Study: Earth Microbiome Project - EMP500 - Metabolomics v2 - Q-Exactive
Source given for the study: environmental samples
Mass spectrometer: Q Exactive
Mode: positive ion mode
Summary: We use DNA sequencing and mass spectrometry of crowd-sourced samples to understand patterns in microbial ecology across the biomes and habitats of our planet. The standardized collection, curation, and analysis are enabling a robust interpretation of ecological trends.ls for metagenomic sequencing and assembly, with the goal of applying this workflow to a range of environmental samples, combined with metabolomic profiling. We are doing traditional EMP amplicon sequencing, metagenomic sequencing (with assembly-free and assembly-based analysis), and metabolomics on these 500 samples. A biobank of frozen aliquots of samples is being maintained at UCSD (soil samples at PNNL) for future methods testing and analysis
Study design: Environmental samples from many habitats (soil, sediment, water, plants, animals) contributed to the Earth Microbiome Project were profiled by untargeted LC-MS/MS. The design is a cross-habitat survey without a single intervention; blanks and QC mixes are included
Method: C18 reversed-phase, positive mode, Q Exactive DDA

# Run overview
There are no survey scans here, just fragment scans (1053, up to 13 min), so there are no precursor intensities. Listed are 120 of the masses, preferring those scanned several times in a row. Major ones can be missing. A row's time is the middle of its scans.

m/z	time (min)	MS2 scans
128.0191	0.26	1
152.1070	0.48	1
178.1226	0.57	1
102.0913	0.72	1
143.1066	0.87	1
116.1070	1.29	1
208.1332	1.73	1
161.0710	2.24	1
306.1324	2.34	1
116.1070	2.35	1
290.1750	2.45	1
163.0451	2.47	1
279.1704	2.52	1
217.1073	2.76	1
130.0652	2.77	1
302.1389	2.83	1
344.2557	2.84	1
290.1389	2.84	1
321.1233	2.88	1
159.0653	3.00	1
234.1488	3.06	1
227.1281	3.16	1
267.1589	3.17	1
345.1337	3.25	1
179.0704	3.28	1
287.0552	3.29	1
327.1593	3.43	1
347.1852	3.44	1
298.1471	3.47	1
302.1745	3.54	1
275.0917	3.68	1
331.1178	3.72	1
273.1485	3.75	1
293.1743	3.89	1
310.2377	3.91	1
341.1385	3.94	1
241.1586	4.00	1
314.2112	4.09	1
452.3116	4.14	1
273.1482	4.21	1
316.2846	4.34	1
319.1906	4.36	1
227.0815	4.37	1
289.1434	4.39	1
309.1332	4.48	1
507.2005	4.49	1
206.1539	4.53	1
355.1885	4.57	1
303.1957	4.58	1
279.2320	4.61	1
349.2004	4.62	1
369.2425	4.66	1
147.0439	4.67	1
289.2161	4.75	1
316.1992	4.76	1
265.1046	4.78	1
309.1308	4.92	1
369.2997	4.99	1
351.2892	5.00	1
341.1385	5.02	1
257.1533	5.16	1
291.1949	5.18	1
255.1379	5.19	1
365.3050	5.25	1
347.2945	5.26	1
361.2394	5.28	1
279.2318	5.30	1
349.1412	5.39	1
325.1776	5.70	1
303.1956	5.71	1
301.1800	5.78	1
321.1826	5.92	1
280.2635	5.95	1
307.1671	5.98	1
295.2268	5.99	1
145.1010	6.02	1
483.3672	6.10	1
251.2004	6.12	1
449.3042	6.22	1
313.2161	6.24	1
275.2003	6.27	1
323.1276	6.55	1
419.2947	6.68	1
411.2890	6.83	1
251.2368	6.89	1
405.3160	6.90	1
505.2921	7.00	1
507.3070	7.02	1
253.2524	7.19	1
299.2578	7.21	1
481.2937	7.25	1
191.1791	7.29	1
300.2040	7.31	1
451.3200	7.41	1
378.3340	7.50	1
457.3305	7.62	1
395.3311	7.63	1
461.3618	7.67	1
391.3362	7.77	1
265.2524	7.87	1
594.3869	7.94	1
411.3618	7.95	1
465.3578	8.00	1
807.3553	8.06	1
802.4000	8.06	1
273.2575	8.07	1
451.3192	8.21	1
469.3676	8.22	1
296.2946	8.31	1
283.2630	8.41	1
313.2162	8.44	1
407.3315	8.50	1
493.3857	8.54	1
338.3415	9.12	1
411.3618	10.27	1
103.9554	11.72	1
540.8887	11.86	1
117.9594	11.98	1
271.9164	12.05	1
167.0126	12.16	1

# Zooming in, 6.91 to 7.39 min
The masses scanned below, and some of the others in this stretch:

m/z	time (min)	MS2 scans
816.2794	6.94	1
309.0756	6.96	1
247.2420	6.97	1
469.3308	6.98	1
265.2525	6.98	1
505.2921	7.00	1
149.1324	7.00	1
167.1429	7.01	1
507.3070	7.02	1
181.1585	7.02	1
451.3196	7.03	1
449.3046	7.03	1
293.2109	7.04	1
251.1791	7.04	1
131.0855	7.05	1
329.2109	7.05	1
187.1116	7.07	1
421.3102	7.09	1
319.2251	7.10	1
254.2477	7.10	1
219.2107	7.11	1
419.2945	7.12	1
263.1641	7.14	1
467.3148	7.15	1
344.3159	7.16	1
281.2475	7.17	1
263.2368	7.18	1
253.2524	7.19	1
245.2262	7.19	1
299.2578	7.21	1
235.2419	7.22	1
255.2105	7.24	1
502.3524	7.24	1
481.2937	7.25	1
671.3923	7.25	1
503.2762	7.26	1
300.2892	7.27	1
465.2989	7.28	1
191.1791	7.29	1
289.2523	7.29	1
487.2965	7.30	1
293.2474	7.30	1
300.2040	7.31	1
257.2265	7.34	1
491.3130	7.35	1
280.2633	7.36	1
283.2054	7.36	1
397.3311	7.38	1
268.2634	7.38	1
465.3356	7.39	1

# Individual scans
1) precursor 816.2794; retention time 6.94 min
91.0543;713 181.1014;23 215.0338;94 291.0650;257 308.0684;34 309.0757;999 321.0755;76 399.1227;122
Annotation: Tentative composition C50H42NO10+. Confidence 0.67.
Structure candidates for C50H38O10 [M+NH4]+, most likely first: O=C(Cc1ccccc1)Oc1c(OC(=O)Cc2ccccc2)c(-c2ccc(O)cc2)c(OC(=O)Cc2ccccc2)c(OC(=O)Cc2ccccc2)c1-c1ccc(O)cc1 45%; other 55%

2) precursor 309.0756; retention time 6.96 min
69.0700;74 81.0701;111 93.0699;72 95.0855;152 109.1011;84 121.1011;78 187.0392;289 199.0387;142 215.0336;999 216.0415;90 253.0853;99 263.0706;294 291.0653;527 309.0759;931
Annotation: The ion is C18H13O5+. Confidence 1.00.

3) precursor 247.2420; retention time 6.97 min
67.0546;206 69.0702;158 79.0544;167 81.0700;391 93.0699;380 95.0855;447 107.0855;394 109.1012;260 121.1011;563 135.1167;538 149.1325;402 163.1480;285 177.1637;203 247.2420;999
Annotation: The ion is C18H31+. Confidence 1.00.

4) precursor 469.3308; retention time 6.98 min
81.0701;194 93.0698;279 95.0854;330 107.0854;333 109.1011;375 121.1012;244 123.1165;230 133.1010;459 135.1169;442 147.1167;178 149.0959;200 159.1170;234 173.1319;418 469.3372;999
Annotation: Level 3: C30H44O4 | [M+H]+ | C1CC2(C)CCC(C)(C(=O)O)CC2=C2CC(=O)C3C4(C)CCC(=O)C(C)(C)C4CCC3(C)C12C or isomer

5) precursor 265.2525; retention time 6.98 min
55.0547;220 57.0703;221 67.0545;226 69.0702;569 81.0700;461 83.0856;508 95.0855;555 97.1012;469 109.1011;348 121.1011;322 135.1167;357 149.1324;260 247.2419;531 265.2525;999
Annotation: Fragments: 247.2419 C18H31+, 95.0855 C7H11+, 83.0856 C6H11+, 69.0702 C5H9+. The ion is C18H33O+. Confidence 1.00. Class: Fatty Acyls.

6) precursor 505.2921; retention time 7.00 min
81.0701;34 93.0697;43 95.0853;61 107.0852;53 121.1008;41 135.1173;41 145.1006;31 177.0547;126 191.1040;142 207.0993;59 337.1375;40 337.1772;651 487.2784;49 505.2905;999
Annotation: Tentative composition C30H42NaO5+. This ion alone may not settle the call. Confidence 0.70.

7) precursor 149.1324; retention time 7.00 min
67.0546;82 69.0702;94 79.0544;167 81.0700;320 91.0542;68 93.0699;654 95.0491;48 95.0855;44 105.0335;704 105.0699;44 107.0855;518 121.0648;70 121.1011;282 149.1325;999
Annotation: The ion is C11H17+. Confidence 1.00.

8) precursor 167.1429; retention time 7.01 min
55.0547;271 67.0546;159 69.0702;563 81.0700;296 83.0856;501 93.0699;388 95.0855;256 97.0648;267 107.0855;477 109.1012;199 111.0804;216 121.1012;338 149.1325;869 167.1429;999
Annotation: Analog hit: 12-Hydroxy lauric acid | O=C(O)CCCCCCCCCCCO | [M+H-2H2O]+ | delta -14.0157 | -CH2. Ion formula C11H19O+.

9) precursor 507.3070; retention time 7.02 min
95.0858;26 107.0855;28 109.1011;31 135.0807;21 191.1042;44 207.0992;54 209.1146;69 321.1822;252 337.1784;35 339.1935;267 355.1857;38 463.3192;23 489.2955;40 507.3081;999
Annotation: Ranked ion formulas (unconfirmed): C30H44NaO5+ 0.15. Mass differences fit H2O to 489.2955. Small ions: 135.0807 C9H11O+, 109.1011 C8H13+, 107.0855 C8H11+, 95.0858 C7H11+.

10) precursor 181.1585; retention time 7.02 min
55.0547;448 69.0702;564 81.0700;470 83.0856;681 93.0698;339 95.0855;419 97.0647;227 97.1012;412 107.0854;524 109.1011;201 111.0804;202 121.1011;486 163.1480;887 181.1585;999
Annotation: The ion is C12H21O+. Confidence 1.00.

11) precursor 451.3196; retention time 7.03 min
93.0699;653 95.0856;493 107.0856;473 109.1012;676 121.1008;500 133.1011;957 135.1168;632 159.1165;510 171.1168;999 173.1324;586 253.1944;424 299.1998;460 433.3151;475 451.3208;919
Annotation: Elutes with scan 4, and the two masses fit one molecule, C30H44O4, as [M+H]+ there and [M+H-H2O]+ here. So this ion is probably C30H43O3+.

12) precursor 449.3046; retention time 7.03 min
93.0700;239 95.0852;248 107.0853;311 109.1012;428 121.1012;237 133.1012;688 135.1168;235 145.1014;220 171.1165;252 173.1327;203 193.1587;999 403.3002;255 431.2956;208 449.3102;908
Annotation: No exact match. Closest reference: enoxolone, CC1(C(=O)O)CCC2(C)CCC3(C)C(=CC(=O)C4C5(C)CCC(O)C(C)(C)C5CCC43C)C2C1 ([M+H-H2O]+ 453.3363), shifted by -4.0313 (-H4). That gives C30H41O3+. The link is tentative.

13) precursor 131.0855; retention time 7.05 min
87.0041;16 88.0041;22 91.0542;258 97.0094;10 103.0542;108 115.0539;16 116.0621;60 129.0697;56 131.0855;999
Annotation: The ion is C10H11+. Confidence 1.00. Class: Benzene and substituted derivatives.

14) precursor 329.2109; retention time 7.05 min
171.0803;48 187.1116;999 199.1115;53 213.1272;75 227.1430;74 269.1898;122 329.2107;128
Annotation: The ion is C21H29O3+. Confidence 1.00. Class: Prenol lipids.

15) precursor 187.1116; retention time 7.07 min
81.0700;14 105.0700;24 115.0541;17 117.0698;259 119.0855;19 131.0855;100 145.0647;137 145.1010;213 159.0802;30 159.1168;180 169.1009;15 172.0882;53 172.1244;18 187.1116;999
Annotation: Assigned product ions: 159.0802 C11H11O+, 145.0647 C10H9O+, 117.0698 C9H9+. The ion is C13H15O+. Confidence 0.99.

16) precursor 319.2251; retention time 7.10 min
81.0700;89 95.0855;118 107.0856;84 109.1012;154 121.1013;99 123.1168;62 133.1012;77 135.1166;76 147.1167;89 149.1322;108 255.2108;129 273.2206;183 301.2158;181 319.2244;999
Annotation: Tentative composition C18H32NaO3+. This ion alone may not settle the call. Confidence 0.55.

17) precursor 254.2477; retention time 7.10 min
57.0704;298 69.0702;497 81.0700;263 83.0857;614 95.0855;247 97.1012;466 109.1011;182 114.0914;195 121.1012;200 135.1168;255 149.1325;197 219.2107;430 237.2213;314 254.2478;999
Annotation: Peaks explained: 237.2213 C16H29O+, 219.2107 C16H27+, 97.1012 C7H13+, 83.0857 C6H11+, 69.0702 C5H9+, 57.0704 C4H9+. Ion C16H32NO+, likely [M+H]+ of C16H31NO; structure open. Confidence 0.75. Class: Fatty Acyls.

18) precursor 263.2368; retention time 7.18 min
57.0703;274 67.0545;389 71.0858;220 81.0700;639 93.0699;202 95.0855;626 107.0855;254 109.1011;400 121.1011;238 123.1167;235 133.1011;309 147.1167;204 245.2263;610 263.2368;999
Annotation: The ion is C18H31O+. Confidence 1.00. Class: Fatty Acyls.

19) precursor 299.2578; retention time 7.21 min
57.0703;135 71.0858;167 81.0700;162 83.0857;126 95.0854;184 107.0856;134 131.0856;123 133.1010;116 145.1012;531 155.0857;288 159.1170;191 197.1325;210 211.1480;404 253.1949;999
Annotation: Fragments: 107.0856 C8H11+, 95.0854 C7H11+, 83.0857 C6H11+, 81.0700 C6H9+, 71.0858 C5H11+, 57.0703 C4H9+. The ion is C18H35O3+. Confidence 1.00.
Structure candidates for C18H34O3 [M+H]+, most likely first: 10-Oxooctadecanoic acid, CCCCCCCCC(=O)CCCCCCCCC(=O)O 9%; FA 18:1+1O, CCCCCCCCC1OC1CCCCCCCC(=O)O 6%; other 85%

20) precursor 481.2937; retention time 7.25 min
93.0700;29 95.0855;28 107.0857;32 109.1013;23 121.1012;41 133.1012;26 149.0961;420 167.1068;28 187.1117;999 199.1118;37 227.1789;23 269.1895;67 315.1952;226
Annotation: Ranked ion formulas (unconfirmed): C30H41O5+ 0.31. Small ions: 149.0961 C10H13O+.

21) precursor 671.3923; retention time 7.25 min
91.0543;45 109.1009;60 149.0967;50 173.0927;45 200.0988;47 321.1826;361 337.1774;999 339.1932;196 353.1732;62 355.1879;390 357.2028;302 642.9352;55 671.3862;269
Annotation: Ion C40H56NaO7+, likely [M+Na]+ of C40H56O7; structure open. Confidence 0.86.

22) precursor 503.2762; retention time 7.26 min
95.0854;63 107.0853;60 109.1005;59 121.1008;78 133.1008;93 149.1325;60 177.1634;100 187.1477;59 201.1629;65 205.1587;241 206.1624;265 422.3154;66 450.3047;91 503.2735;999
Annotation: Small ions: 149.1325 C11H17+, 107.0853 C8H11+, 95.0854 C7H11+.

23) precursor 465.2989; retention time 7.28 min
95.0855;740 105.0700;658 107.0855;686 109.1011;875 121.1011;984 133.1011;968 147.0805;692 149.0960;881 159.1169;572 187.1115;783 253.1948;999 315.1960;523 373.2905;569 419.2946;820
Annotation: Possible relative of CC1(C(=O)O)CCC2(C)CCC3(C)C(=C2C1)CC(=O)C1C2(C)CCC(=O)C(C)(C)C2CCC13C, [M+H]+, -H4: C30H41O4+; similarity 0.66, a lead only. Ranked ion formulas (unconfirmed): C30H41O4+ 0.62. Mass differences fit CH2O2 to 419.2946. Small ions: 149.0960 C10H13O+, 109.1011 C8H13+, 107.0855 C8H11+, 105.0700 C8H9+, 95.0855 C7H11+.

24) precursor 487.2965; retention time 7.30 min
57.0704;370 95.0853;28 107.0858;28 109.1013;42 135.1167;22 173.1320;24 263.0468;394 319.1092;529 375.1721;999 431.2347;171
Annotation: Tentative composition C29H44O4P+. Confidence 0.66.

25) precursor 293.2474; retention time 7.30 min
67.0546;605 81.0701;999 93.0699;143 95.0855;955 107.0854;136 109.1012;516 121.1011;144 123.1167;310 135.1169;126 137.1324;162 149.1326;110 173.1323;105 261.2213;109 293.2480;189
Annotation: A weak lead: FA 18:3 methyl ester, C19H32O2, [M+H]+. Confidence 0.59.

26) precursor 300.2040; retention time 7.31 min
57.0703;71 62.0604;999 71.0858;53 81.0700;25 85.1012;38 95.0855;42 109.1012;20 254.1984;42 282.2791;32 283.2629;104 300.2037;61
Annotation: Tentative composition C20H27O2+. What was isolated is the M+1 isotope of that ion.

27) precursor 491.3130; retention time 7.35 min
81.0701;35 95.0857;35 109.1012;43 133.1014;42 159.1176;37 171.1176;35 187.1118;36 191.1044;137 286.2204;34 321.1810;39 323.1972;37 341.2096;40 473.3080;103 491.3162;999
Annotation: Small ions: 109.1012 C8H13+, 95.0857 C7H11+, 81.0701 C6H9+.

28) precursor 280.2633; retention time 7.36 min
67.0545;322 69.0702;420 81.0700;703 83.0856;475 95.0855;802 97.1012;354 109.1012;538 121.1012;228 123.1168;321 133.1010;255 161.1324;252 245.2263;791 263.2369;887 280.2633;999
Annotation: Assigned ions: 263.2369 C18H31O+, 245.2263 C18H29+, 95.0855 C7H11+, 81.0700 C6H9+. A weak lead: FA 18:2 amide, C18H33NO, [M+H]+. Confidence 0.66.

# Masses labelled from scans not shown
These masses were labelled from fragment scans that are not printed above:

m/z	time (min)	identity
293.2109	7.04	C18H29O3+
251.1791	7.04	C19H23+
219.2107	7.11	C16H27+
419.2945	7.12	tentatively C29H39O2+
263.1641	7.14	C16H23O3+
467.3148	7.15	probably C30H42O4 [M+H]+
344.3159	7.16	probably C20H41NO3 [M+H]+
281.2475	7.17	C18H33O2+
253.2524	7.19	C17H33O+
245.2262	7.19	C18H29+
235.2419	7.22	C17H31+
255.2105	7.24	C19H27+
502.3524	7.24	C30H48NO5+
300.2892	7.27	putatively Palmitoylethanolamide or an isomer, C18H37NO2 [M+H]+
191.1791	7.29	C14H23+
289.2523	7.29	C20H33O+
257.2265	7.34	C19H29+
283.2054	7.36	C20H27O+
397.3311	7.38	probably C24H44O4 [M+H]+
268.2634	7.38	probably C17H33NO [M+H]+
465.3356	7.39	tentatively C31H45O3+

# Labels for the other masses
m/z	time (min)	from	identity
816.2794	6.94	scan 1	tentatively C50H42NO10+
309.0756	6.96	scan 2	C18H13O5+
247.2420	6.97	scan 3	C18H31+
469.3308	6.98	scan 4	tentatively CC1(C(=O)O)CCC2(C)CCC3(C)C(=C2C1)CC(=O)C1C2(C)CCC(=O)C(C)(C)C2CCC13C or an isomer, C30H44O4 [M+H]+
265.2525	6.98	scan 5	C18H33O+
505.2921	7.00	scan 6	tentatively C30H42NaO5+
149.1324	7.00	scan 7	C11H17+
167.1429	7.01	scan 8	C11H19O+
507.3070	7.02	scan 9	not assigned
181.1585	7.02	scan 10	C12H21O+
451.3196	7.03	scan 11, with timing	probably [M+H-H2O]+ of the molecule that gives 469.3308 (C30H44O4)
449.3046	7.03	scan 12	C30H41O3+
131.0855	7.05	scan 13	C10H11+
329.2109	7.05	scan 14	C21H29O3+
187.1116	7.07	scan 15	C13H15O+
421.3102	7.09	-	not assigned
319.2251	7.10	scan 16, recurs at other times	tentatively C18H32NaO3+ (perhaps background, or a peak's tail)
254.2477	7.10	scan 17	probably C16H31NO [M+H]+
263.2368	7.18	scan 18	C18H31O+
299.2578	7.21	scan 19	C18H35O3+
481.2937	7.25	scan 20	not assigned
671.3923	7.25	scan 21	probably C40H56O7 [M+Na]+
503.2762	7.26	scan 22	not assigned
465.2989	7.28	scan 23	not assigned
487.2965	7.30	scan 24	tentatively C29H44O4P+
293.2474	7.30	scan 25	tentatively FA 18:3 methyl ester, C19H32O2 [M+H]+
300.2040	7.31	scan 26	perhaps an isotope peak of C20H27O2+
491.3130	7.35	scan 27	not assigned
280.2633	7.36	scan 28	tentatively FA 18:2 amide, C18H33NO [M+H]+

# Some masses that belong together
- At 6.98 min, 2 masses probably come from one molecule, tentatively CC1(C(=O)O)CCC2(C)CCC3(C)C(=C2C1)CC(=O)C1C2(C)CCC(=O)C(C)(C)C2CCC13C or an isomer (C30H44O4): 469.3308 [M+H]+ and 451.3196 [M+H-H2O]+.